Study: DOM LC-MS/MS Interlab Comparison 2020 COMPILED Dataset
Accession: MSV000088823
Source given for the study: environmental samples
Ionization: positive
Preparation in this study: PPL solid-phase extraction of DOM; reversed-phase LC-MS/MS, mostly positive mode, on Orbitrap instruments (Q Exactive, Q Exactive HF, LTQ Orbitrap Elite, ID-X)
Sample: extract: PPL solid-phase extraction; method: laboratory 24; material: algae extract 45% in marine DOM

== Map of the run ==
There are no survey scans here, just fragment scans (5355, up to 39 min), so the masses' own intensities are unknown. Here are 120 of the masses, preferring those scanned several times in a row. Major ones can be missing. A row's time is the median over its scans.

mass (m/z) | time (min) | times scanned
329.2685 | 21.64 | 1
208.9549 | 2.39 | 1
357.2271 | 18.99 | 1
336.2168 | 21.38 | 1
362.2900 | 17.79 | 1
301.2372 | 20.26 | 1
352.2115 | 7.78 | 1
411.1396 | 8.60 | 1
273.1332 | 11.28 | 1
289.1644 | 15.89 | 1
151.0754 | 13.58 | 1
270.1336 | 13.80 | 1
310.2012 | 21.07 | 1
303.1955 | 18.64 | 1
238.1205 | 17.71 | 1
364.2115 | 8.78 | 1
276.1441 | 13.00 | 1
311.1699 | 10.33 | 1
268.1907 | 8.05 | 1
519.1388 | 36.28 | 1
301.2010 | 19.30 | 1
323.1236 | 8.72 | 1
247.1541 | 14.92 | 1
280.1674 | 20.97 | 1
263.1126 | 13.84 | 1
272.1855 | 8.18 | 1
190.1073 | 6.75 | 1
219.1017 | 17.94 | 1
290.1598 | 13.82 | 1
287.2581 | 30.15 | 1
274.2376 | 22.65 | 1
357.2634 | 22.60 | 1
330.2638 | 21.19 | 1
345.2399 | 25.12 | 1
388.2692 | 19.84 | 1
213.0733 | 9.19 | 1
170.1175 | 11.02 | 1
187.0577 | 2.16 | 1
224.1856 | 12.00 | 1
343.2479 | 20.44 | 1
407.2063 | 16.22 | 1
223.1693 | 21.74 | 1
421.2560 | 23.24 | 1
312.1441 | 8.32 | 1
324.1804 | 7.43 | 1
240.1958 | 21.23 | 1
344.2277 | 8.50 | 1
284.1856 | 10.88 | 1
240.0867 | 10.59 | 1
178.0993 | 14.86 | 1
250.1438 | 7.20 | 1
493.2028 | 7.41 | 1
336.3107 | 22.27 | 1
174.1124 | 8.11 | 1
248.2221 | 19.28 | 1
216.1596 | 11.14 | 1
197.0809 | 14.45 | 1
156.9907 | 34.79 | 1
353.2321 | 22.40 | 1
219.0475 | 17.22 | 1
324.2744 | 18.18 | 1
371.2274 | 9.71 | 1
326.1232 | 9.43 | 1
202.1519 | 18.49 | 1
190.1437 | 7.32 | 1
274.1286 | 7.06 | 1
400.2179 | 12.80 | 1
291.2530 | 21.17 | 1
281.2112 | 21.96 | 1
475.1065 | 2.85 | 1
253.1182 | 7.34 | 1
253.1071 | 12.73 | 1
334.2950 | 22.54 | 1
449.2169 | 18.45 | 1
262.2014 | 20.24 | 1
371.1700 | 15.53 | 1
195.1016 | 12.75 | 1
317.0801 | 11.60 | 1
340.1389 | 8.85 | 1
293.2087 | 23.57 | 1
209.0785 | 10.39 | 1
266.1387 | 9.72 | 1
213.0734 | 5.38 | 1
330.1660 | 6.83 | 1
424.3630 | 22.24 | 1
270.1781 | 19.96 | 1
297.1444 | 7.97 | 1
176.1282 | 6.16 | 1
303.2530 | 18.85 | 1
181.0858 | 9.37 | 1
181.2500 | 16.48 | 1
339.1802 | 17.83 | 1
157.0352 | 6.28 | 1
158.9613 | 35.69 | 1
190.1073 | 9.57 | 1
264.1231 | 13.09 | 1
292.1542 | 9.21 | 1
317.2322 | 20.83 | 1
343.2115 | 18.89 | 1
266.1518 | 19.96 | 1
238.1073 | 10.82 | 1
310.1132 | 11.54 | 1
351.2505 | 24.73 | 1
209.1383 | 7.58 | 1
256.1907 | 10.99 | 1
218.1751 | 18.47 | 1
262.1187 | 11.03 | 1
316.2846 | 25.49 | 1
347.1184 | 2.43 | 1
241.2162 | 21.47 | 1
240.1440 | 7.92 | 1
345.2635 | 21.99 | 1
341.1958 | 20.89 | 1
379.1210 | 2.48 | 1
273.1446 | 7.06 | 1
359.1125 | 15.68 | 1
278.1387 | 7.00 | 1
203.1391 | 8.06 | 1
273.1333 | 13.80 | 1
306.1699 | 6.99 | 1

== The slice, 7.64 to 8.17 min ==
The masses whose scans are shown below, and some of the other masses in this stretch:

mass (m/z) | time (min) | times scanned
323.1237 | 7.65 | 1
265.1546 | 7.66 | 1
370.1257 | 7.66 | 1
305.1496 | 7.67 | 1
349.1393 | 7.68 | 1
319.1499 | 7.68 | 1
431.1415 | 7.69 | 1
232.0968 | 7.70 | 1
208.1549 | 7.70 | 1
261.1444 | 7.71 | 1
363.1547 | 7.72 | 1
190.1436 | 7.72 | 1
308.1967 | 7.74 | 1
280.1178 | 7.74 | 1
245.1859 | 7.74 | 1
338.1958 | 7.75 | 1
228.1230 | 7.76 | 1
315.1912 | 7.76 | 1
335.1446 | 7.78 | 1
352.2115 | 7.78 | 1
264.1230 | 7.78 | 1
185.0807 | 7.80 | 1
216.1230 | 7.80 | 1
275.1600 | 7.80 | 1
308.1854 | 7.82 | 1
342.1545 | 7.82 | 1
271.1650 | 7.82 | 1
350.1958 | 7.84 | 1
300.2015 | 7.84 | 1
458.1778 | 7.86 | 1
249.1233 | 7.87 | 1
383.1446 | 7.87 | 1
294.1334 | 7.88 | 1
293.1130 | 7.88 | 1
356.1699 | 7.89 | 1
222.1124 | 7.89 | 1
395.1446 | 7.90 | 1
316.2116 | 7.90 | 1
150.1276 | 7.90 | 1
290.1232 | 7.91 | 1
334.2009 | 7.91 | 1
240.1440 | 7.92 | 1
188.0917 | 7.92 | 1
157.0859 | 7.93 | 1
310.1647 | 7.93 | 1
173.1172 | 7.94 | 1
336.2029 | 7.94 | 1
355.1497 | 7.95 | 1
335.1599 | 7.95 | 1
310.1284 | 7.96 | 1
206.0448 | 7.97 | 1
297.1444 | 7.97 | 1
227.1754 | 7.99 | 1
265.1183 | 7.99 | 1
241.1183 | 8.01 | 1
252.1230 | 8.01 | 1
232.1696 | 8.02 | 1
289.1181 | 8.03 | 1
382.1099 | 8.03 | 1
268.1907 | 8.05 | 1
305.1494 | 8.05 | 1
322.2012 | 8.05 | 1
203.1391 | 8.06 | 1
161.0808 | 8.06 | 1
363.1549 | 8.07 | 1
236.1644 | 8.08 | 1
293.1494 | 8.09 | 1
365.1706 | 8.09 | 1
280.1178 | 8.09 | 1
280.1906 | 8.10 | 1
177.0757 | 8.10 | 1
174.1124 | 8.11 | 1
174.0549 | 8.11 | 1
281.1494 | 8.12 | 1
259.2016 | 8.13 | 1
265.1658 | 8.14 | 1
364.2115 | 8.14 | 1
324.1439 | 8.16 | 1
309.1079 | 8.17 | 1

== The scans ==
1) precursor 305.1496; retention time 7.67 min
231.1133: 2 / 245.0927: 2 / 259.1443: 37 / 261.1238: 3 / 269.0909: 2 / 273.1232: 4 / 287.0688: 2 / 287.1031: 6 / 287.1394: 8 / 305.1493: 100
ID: Composition C16H21N2O4+; not identified further. Confidence 0.99.
Peaks:
  m/z 305.1493 C16H21N2O4+ precursor
  m/z 287.1394 C16H19N2O3+ loss of H2O
  m/z 273.1232 C15H17N2O3+ loss of CH4O
  m/z 261.1238 C14H17N2O3+ loss of C2H4O
  m/z 259.1443 C15H19N2O2+ loss of CH2O2
  m/z 245.0927 C13H13N2O3+ loss of C3H8O
  m/z 231.1133 C13H15N2O2+ loss of C3H6O2

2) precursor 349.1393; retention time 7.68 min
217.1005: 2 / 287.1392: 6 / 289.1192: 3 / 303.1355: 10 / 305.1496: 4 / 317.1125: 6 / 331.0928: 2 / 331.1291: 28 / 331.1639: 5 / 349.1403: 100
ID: Composition C17H21N2O6+; not identified further. Confidence 1.00.
Peaks:
  m/z 349.1403 C17H21N2O6+ precursor
  m/z 331.1291 C17H19N2O5+ loss of H2O
  m/z 317.1125 C16H17N2O5+ loss of CH4O
  m/z 305.1496 C16H21N2O4+ loss of CO2
  m/z 289.1192 C15H17N2O4+ loss of C2H4O2
  m/z 287.1392 C16H19N2O3+ loss of CH2O3

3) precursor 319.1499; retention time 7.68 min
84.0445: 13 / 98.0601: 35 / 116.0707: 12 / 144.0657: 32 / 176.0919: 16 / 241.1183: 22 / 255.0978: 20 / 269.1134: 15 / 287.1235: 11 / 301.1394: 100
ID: Likely formula C13H22N2O7 ([M+H]+, ion C13H23N2O7+). Confidence 0.99.
Peaks:
  m/z 301.1394 C13H21N2O6+ loss of H2O
  m/z 287.1235 C12H19N2O6+ loss of CH4O
  m/z 269.1134 C12H17N2O5+
  m/z 255.0978 C11H15N2O5+
  m/z 241.1183 C11H17N2O4+ loss of C2H6O3
  m/z 176.0919 C7H14NO4+
  m/z 144.0657 C6H10NO3+
  m/z 116.0707 C5H10NO2+
  m/z 98.0601 C5H8NO+
  m/z 84.0445 C4H6NO+
Structure candidates for C13H22N2O7 [M+H]+, most likely first:
  COC(=O)CCC(N)C(=O)NC(CCC(=O)OC)C(=O)OC 27%
  COC(=O)CCC(NC(=O)CCC(N)C(=O)OC)C(=O)OC 6%
  something else 67%

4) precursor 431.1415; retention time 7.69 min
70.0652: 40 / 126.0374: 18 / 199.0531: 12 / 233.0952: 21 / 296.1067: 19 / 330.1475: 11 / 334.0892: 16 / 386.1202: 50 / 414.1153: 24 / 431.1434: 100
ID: Likely formula C17H26N4O5S2 ([M+H]+, ion C17H27N4O5S2+). Confidence 0.95.
Peaks:
  m/z 431.1434 C17H27N4O5S2+ precursor
  m/z 414.1153 C17H24N3O5S2+ loss of NH3
  m/z 386.1202 C16H24N3O4S2+ loss of CH3NO
  m/z 334.0892 C12H20N3O4S2+ loss of C5H7NO
  m/z 296.1067 C13H18N3O3S+
  m/z 233.0952 C9H17N2O3S+
  m/z 199.0531 C8H11N2O2S+
  m/z 126.0374 C6H8NS+
  m/z 70.0652 C4H8N+

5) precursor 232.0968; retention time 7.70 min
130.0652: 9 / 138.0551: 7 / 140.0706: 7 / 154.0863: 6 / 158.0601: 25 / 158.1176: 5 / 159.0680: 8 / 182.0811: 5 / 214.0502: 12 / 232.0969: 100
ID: Composition C13H14NO3+; not identified further. Confidence 0.99.
Peaks:
  m/z 232.0969 C13H14NO3+ precursor
  m/z 182.0811 C9H12NO3+ loss of C4H2
  m/z 159.0680 C10H9NO+•
  m/z 158.0601 C10H8NO+ loss of C3H6O2
  m/z 140.0706 C7H10NO2+ loss of C6H4O
  m/z 138.0551 C7H8NO2+ loss of C6H6O
  m/z 130.0652 C9H8N+

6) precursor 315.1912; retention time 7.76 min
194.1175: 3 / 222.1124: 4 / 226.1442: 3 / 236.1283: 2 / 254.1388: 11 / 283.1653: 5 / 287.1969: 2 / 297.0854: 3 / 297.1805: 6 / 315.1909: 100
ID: Best formula C15H26N2O5 as [M+H]+; not identified further.
Peaks:
  m/z 315.1909 C15H27N2O5+ precursor
  m/z 297.1805 C15H25N2O4+ loss of H2O
  m/z 287.1969 C14H27N2O4+ loss of CO
  m/z 283.1653 C14H23N2O4+ loss of CH4O
  m/z 254.1388 C13H20NO4+ loss of C2H7NO
  m/z 236.1283 C13H18NO3+
  m/z 226.1442 C12H20NO3+ loss of C3H7NO2
  m/z 222.1124 C12H16NO3+
  m/z 194.1175 C11H16NO2+

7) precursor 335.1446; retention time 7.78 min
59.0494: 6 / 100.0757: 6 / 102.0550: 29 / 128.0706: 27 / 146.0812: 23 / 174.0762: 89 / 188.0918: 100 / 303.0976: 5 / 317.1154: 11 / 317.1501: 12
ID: Likely formula C13H22N2O8 ([M+H]+, ion C13H23N2O8+). Confidence 0.97.
Peaks:
  m/z 188.0918 C8H14NO4+
  m/z 174.0762 C7H12NO4+
  m/z 146.0812 C6H12NO3+
  m/z 128.0706 C6H10NO2+
  m/z 102.0550 C4H8NO2+
  m/z 100.0757 C5H10NO+
  m/z 59.0494 C3H7O+
Structure candidates for C13H22N2O8 [M+H]+, most likely first:
  COC(=O)CN(CCN(CC(=O)OC)CC(=O)OC)CC(=O)O 31%
  something else 69%

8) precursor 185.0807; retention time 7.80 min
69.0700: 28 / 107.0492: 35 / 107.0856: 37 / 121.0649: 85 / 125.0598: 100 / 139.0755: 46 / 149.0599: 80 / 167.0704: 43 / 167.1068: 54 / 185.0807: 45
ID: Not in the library, but it fragments like Hydroxyphenyllactic acid (O=C(O)C(O)Cc1ccc(O)cc1) offset by +2.0157 = +H2. Formula C9H12O4, [M+H]+. The scaffold is a hypothesis.
Peaks:
  m/z 185.0807 C9H13O4+ precursor
  m/z 167.0704 C9H11O3+ loss of H2O
  m/z 149.0599 C9H9O2+ loss of 2 H2O
  m/z 139.0755 C8H11O2+ loss of CH2O2
  m/z 125.0598 C7H9O2+ loss of C2H4O2
  m/z 121.0649 C8H9O+ loss of CH2O2 + H2O
  m/z 107.0492 C7H7O+ loss of C2H6O3
  m/z 69.0700 C5H9+

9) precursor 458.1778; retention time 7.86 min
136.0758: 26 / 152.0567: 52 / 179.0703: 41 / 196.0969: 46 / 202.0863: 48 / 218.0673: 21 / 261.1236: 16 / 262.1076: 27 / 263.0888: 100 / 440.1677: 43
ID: Likely formula C20H23N7O6 ([M+H]+, ion C20H24N7O6+). Confidence 0.90. Class: Carboxylic acids and derivatives.
Peaks:
  m/z 440.1677 C20H22N7O5+ loss of H2O
  m/z 263.0888 C10H11N6O3+
  m/z 262.1076 C14H16NO4+
  m/z 261.1236 C14H17N2O3+
  m/z 218.0673 C9H8N5O2+
  m/z 202.0863 C12H12NO2+
  m/z 196.0969 C10H14NO3+
  m/z 179.0703 C10H11O3+
  m/z 152.0567 C5H6N5O+
  m/z 136.0758 C8H10NO+

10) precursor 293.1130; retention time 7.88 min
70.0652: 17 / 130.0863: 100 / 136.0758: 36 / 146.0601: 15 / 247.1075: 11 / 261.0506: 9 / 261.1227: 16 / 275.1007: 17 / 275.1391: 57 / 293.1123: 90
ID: Composition C14H17N2O5+; not identified further. Confidence 0.99. Class: Carboxylic acids and derivatives.
Peaks:
  m/z 293.1123 C14H17N2O5+ precursor
  m/z 247.1075 C13H15N2O3+ loss of CH2O2
  m/z 146.0601 C9H8NO+
  m/z 136.0758 C8H10NO+
  m/z 130.0863 C6H12NO2+
  m/z 70.0652 C4H8N+

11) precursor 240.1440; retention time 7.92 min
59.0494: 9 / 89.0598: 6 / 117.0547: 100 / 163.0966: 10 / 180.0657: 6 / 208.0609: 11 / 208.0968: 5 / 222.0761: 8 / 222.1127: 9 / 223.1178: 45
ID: Likely formula C9H18O6 ([M+NH4]+, ion C9H22NO6+). Confidence 0.95. Class: Carboxylic acids and derivatives.
Peaks:
  m/z 223.1178 C9H19O6+ loss of NH3
  m/z 163.0966 C7H15O4+ loss of C2H7NO2
  m/z 117.0547 C5H9O3+
  m/z 89.0598 C4H9O2+
  m/z 59.0494 C3H7O+
Structure candidates for C9H18O6 [M+NH4]+, most likely first:
  methyl 2-[2-[2-(2-hydroxyethoxy)ethoxy]ethoxy]acetate, COC(=O)COCCOCCOCCO 44%
  2-[2-(2-hydroxyethoxy)ethoxy]ethyl 2-methoxyacetate, COCC(=O)OCCOCCOCCO 4%
  something else 52%

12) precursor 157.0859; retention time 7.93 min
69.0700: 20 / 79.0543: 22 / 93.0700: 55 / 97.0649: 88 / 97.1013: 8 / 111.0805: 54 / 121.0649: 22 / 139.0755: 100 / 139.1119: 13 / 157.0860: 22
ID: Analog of Terrein (CC=CC1=CC(=O)C(O)C1O); mass difference +2.0157, +H2. Formula C8H12O3, [M+H]+. The scaffold is a hypothesis.
Peaks:
  m/z 157.0860 C8H13O3+ precursor
  m/z 139.0755 C8H11O2+ loss of H2O
  m/z 121.0649 C8H9O+ loss of 2 H2O
  m/z 111.0805 C7H11O+ loss of CH2O2
  m/z 97.0649 C6H9O+ loss of C2H4O2
  m/z 93.0700 C7H9+ loss of CH2O2 + H2O
  m/z 79.0543 C6H7+ loss of C2H6O3

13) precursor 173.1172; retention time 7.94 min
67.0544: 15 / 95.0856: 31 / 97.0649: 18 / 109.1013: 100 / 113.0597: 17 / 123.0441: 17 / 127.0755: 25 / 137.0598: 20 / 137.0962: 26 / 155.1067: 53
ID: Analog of gamma-Decalactone (CCCCCCC1CCC(=O)O1); mass difference +1.9793, +O -CH2. That gives C9H16O3 ([M+H]+). The formula is firmer than the structure.
Peaks:
  m/z 155.1067 C9H15O2+ loss of H2O
  m/z 137.0962 C9H13O+ loss of 2 H2O
  m/z 127.0755 C7H11O2+ loss of C2H6O
  m/z 113.0597 C6H9O2+ loss of C3H8O
  m/z 109.1013 C8H13+ loss of CH2O2 + H2O
  m/z 97.0649 C6H9O+ loss of C3H8O2
  m/z 95.0856 C7H11+ loss of C2H6O3
  m/z 67.0544 C5H7+

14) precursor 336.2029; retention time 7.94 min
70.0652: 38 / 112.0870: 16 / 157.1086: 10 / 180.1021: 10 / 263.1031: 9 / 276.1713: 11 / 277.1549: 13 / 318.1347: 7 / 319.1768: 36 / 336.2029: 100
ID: Likely formula C16H25N5O3 ([M+H]+, ion C16H26N5O3+). Confidence 0.97. Class: Carboxylic acids and derivatives.
Peaks:
  m/z 336.2029 C16H26N5O3+ precursor
  m/z 319.1768 C16H23N4O3+ loss of NH3
  m/z 277.1549 C15H21N2O3+ loss of CH5N3
  m/z 276.1713 C15H22N3O2+ loss of CH4N2O
  m/z 180.1021 C10H14NO2+
  m/z 157.1086 C6H13N4O+
  m/z 112.0870 C5H10N3+
  m/z 70.0652 C4H8N+

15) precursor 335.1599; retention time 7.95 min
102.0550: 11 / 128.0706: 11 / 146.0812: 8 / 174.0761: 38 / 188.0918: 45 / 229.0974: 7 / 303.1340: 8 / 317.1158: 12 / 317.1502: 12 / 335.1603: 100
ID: Likely formula C17H22N2O5 ([M+H]+, ion C17H23N2O5+). Confidence 0.85. Class: Carboxylic acids and derivatives.
Peaks:
  m/z 335.1603 C17H23N2O5+ precursor
  m/z 317.1502 C17H21N2O4+ loss of H2O
  m/z 303.1340 C16H19N2O4+ loss of CH4O
  m/z 229.0974 C13H13N2O2+
  m/z 188.0918 C8H14NO4+
  m/z 174.0761 C7H12NO4+
  m/z 146.0812 C6H12NO3+
  m/z 128.0706 C6H10NO2+
  m/z 102.0550 C4H8NO2+

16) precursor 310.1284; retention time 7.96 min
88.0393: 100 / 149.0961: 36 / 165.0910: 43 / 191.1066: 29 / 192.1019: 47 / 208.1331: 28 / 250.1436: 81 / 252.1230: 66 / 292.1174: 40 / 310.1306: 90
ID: Composition C15H20NO6+; not identified further. Confidence 1.00.
Peaks:
  m/z 310.1306 C15H20NO6+ precursor
  m/z 292.1174 C15H18NO5+ loss of H2O
  m/z 252.1230 C13H18NO4+ loss of C2H2O2
  m/z 208.1331 C12H18NO2+
  m/z 192.1019 C11H14NO2+
  m/z 191.1066 C12H15O2+
  m/z 165.0910 C10H13O2+
  m/z 149.0961 C10H13O+
  m/z 88.0393 C3H6NO2+

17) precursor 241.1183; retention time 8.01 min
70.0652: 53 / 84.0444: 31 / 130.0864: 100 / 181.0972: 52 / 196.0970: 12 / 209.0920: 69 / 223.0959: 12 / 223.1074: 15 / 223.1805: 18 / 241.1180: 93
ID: Likely formula C11H16N2O4 ([M+H]+, ion C11H17N2O4+). Confidence 0.79. Class: Carboxylic acids and derivatives.
Peaks:
  m/z 241.1180 C11H17N2O4+ precursor
  m/z 223.1074 C11H15N2O3+ loss of H2O
  m/z 209.0920 C10H13N2O3+ loss of CH4O
  m/z 196.0970 C10H14NO3+ loss of CH3NO
  m/z 181.0972 C9H13N2O2+ loss of C2H4O2
  m/z 130.0864 C6H12NO2+
  m/z 84.0444 C4H6NO+
  m/z 70.0652 C4H8N+

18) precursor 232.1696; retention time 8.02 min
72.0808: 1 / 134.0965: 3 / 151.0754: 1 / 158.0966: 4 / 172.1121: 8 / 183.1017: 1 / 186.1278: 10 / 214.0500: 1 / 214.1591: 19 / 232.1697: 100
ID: Likely formula C15H21NO ([M+H]+, ion C15H22NO+). Confidence 0.84.
Peaks:
  m/z 232.1697 C15H22NO+ precursor
  m/z 214.1591 C15H20N+ loss of H2O
  m/z 186.1278 C13H16N+ loss of C2H6O
  m/z 172.1121 C12H14N+ loss of C3H8O
  m/z 158.0966 C11H12N+ loss of C4H10O
  m/z 134.0965 C9H12N+ loss of C6H10O
  m/z 72.0808 C4H10N+

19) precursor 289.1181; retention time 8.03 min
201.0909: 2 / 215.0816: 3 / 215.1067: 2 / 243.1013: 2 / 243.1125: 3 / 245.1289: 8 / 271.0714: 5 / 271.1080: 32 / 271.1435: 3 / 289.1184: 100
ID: Composition C15H17N2O4+; not identified further. Confidence 0.99.
Peaks:
  m/z 289.1184 C15H17N2O4+ precursor
  m/z 271.1080 C15H15N2O3+ loss of H2O
  m/z 245.1289 C14H17N2O2+ loss of CO2
  m/z 243.1125 C14H15N2O2+ loss of CH2O2
  m/z 215.1067 C14H15O2+ loss of CH2N2O2
  m/z 215.0816 C12H11N2O2+ loss of C3H6O2
  m/z 201.0909 C13H13O2+ loss of C2H4N2O2

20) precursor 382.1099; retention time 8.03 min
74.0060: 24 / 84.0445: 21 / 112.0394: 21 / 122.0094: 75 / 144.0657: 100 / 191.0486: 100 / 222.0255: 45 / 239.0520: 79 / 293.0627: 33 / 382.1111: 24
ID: Likely formula C13H23N3O6S2 ([M+H]+, ion C13H24N3O6S2+). Confidence 0.96. Class: Carboxylic acids and derivatives.
Peaks:
  m/z 382.1111 C13H24N3O6S2+ precursor
  m/z 293.0627 C10H17N2O4S2+ loss of C3H7NO2
  m/z 239.0520 C7H15N2O3S2+
  m/z 222.0255 C7H12NO3S2+
  m/z 191.0486 C6H11N2O3S+
  m/z 144.0657 C6H10NO3+
  m/z 112.0394 C5H6NO2+
  m/z 84.0445 C4H6NO+
  m/z 74.0060 C2H4NS+

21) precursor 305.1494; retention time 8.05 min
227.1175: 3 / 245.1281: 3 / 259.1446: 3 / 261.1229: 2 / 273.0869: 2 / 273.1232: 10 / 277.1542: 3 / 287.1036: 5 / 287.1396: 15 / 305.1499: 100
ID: Composition C16H21N2O4+; not identified further. Confidence 0.99.
Peaks:
  m/z 305.1499 C16H21N2O4+ precursor
  m/z 287.1396 C16H19N2O3+ loss of H2O
  m/z 277.1542 C15H21N2O3+ loss of CO
  m/z 273.1232 C15H17N2O3+ loss of CH4O
  m/z 261.1229 C14H17N2O3+ loss of C2H4O
  m/z 259.1446 C15H19N2O2+ loss of CH2O2
  m/z 245.1281 C14H17N2O2+ loss of C2H4O2
  m/z 227.1175 C14H15N2O+ loss of C2H6O3

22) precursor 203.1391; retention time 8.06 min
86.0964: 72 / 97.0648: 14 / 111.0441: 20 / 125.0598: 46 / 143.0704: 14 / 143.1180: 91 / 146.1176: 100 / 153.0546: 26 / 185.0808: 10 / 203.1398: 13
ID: Likely formula C9H18N2O3 ([M+H]+, ion C9H19N2O3+). Confidence 1.00. Class: Carboxylic acids and derivatives.
Peaks:
  m/z 203.1398 C9H19N2O3+ precursor
  m/z 146.1176 C7H16NO2+ loss of C2H3NO
  m/z 143.1180 C7H15N2O+ loss of C2H4O2
  m/z 143.0704 C7H11O3+ loss of C2H8N2
  m/z 125.0598 C7H9O2+
  m/z 111.0441 C6H7O2+
  m/z 97.0648 C6H9O+
  m/z 86.0964 C5H12N+
Structure candidates for C9H18N2O3 [M+H]+, most likely first:
  methyl (2S)-2-[(2-aminoacetyl)amino]-4-methylpentanoate, COC(=O)C(CC(C)C)NC(=O)CN 27%
  something else 73%

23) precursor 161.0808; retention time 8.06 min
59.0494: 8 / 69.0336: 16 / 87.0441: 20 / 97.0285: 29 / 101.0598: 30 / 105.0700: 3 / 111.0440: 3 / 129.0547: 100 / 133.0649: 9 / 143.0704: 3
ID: Likely formula C7H12O4 ([M+H]+, ion C7H13O4+). Confidence 0.91.
Peaks:
  m/z 129.0547 C6H9O3+ loss of CH4O
  m/z 101.0598 C5H9O2+ loss of C2H4O2
  m/z 97.0285 C5H5O2+
  m/z 87.0441 C4H7O2+ loss of C3H6O2
  m/z 69.0336 C4H5O+ loss of C3H8O3
  m/z 59.0494 C3H7O+

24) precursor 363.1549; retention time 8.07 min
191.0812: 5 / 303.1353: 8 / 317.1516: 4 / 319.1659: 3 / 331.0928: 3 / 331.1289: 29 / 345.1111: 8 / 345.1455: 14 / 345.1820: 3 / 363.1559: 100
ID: Likely formula C18H22N2O6 ([M+H]+, ion C18H23N2O6+). Confidence 0.70.
Peaks:
  m/z 363.1559 C18H23N2O6+ precursor
  m/z 345.1455 C18H21N2O5+ loss of H2O
  m/z 331.1289 C17H19N2O5+ loss of CH4O
  m/z 319.1659 C17H23N2O4+ loss of CO2
  m/z 191.0812 C10H11N2O2+

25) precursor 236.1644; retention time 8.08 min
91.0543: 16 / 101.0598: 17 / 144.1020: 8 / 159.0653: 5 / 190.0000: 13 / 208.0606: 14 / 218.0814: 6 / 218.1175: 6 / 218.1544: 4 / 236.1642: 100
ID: Likely formula C14H21NO2 ([M+H]+, ion C14H22NO2+).

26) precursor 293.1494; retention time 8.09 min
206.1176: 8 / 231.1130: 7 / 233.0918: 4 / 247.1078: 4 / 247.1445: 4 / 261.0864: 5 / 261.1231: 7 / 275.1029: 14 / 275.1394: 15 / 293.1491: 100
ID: Likely formula C15H20N2O4 ([M+H]+, ion C15H21N2O4+). Confidence 0.78.
Peaks:
  m/z 293.1491 C15H21N2O4+ precursor
  m/z 275.1394 C15H19N2O3+ loss of H2O
  m/z 261.1231 C14H17N2O3+ loss of CH4O
  m/z 247.1445 C14H19N2O2+ loss of CH2O2
  m/z 247.1078 C13H15N2O3+ loss of C2H6O
  m/z 233.0918 C12H13N2O3+ loss of C3H8O
  m/z 231.1130 C13H15N2O2+ loss of C2H6O2
  m/z 206.1176 C12H16NO2+ loss of C3H5NO2
Structure candidates for C15H20N2O4 [M+H]+, most likely first:
  Epiderstatin, CC1CC(C)C(O)=NC1=CC(=O)CC1CC(=O)N=C(O)C1 37%
  Bripiodionen, CC(C)C1OC(=C2C(=O)C(CC(N)=O)N=C2O)C=CC1C 10%
  something else 53%

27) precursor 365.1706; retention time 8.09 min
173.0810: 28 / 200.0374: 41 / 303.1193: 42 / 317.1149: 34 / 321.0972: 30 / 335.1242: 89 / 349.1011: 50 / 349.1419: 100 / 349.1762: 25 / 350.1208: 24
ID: Reads as calcium adduct ion (CaC12H32NO7Na+). Confidence 0.63.

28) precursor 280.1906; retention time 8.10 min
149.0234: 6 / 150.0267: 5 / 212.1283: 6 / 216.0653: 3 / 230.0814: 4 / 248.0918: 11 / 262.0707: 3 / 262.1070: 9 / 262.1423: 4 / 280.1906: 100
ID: Neutral losses: C5H8 to 212.1283. No formula scored well. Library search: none.

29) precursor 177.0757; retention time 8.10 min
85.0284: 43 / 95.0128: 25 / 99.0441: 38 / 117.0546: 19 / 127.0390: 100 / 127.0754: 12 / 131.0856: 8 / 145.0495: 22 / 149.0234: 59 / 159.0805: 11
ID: Likely formula C7H12O5 ([M+H]+, ion C7H13O5+). Confidence 0.98.
Peaks:
  m/z 145.0495 C6H9O4+ loss of CH4O
  m/z 127.0390 C6H7O3+
  m/z 117.0546 C5H9O3+ loss of C2H4O2
  m/z 99.0441 C5H7O2+ loss of C2H6O3
  m/z 95.0128 C5H3O2+
  m/z 85.0284 C4H5O2+ loss of C3H8O3

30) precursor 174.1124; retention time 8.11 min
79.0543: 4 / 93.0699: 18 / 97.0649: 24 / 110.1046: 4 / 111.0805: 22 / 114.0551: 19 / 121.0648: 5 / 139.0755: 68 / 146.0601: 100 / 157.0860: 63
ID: Likely formula C8H12O3 ([M+NH4]+, ion C8H16NO3+). Confidence 0.93.
Peaks:
  m/z 157.0860 C8H13O3+ loss of NH3
  m/z 139.0755 C8H11O2+ loss of H2O + NH3
  m/z 121.0648 C8H9O+ loss of 2 H2O + NH3
  m/z 111.0805 C7H11O+ loss of CH5NO2
  m/z 97.0649 C6H9O+ loss of C2H7NO2
  m/z 93.0699 C7H9+

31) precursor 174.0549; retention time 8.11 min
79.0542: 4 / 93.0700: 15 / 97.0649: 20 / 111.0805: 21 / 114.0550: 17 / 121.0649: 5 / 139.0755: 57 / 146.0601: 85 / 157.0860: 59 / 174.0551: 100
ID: Tentatively 2-quinolinecarboxylic acid, O=C(O)c1ccc2ccccc2n1 or a related isomer (C10H7NO2, [M+H]+).

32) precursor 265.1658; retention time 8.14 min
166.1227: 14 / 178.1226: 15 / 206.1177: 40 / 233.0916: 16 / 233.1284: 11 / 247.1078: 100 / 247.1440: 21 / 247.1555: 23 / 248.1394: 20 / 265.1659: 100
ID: Neutral losses: NH3 to 248.1394, H2O to 247.1555. Fragments with one fitting formula: 166.1227 C10H16NO+. No formula scored well. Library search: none.

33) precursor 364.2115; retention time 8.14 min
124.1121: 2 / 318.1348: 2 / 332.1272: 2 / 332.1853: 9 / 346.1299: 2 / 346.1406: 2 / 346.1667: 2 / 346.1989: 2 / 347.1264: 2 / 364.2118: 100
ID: Likely formula C20H29NO5 ([M+H]+, ion C20H30NO5+). This scan alone may not settle the call. Confidence 0.80.
Peaks:
  m/z 364.2118 C20H30NO5+ precursor
  m/z 332.1853 C19H26NO4+ loss of CH4O
  m/z 124.1121 C8H14N+

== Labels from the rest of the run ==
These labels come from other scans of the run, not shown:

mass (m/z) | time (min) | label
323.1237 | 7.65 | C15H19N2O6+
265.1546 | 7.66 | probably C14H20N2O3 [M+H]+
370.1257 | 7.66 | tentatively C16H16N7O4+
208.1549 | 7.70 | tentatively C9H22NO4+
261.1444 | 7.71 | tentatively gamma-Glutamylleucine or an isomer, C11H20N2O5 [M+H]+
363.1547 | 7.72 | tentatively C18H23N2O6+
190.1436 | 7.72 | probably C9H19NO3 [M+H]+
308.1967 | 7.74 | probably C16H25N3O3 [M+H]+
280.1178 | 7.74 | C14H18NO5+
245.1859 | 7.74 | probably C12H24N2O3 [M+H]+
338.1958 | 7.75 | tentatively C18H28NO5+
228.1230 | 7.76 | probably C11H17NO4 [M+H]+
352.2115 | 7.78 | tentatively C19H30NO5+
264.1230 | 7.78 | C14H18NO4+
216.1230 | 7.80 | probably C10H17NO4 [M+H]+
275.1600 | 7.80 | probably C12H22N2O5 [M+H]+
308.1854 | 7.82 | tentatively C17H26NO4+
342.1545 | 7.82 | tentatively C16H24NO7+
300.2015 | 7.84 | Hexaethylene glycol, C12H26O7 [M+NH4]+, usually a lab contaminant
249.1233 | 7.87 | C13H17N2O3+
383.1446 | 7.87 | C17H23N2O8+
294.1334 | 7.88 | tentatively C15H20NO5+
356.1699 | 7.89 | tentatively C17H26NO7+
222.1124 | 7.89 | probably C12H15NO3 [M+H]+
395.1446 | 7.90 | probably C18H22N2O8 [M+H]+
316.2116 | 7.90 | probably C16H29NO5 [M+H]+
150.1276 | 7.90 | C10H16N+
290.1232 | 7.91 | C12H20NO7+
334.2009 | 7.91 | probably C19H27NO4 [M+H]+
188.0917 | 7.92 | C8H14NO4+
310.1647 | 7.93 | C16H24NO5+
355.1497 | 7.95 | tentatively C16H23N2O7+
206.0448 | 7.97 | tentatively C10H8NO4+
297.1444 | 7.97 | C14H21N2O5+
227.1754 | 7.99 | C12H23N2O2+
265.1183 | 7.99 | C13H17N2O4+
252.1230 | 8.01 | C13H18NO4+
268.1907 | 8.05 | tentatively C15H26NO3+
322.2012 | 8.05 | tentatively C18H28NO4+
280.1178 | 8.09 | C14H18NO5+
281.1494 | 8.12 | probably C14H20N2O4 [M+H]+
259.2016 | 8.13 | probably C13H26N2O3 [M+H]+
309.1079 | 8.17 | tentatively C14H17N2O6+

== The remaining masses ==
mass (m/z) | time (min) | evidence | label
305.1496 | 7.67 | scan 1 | C16H21N2O4+
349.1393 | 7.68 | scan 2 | C17H21N2O6+
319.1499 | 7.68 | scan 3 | probably C13H22N2O7 [M+H]+
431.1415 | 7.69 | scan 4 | probably C17H26N4O5S2 [M+H]+
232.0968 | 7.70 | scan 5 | C13H14NO3+
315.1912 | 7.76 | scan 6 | probably C15H26N2O5 [M+H]+
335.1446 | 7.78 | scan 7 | probably C13H22N2O8 [M+H]+
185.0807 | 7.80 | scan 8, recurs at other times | probably C9H12O4 [M+H]+ (perhaps background, or a peak's tail)
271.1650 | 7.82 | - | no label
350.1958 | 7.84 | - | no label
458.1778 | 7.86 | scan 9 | probably C20H23N7O6 [M+H]+
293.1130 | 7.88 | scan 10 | C14H17N2O5+
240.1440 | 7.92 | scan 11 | probably C9H18O6 [M+NH4]+
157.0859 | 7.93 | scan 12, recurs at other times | probably C8H12O3 [M+H]+ (perhaps background, or a peak's tail)
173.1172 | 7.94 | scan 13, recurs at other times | probably C9H16O3 [M+H]+ (perhaps background, or a peak's tail)
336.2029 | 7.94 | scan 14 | probably C16H25N5O3 [M+H]+
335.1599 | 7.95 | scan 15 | probably C17H22N2O5 [M+H]+
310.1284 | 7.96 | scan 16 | C15H20NO6+
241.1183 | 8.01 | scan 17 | probably C11H16N2O4 [M+H]+
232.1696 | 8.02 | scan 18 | probably C15H21NO [M+H]+
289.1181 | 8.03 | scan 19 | C15H17N2O4+
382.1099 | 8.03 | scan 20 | probably C13H23N3O6S2 [M+H]+
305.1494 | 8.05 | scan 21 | C16H21N2O4+
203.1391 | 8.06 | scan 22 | probably C9H18N2O3 [M+H]+
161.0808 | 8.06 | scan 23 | probably C7H12O4 [M+H]+
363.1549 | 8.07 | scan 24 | probably C18H22N2O6 [M+H]+
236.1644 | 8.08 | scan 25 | probably C14H21NO2 [M+H]+
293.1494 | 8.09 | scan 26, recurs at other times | probably C15H20N2O4 [M+H]+ (perhaps background, or a peak's tail)
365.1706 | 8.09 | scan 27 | probably a calcium adduct ion
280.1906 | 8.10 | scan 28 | no label
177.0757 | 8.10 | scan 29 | probably C7H12O5 [M+H]+
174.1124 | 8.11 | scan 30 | probably C8H12O3 [M+NH4]+
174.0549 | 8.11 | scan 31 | tentatively 2-quinolinecarboxylic acid or an isomer, C10H7NO2 [M+H]+
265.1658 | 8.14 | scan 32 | no label
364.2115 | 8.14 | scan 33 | probably C20H29NO5 [M+H]+
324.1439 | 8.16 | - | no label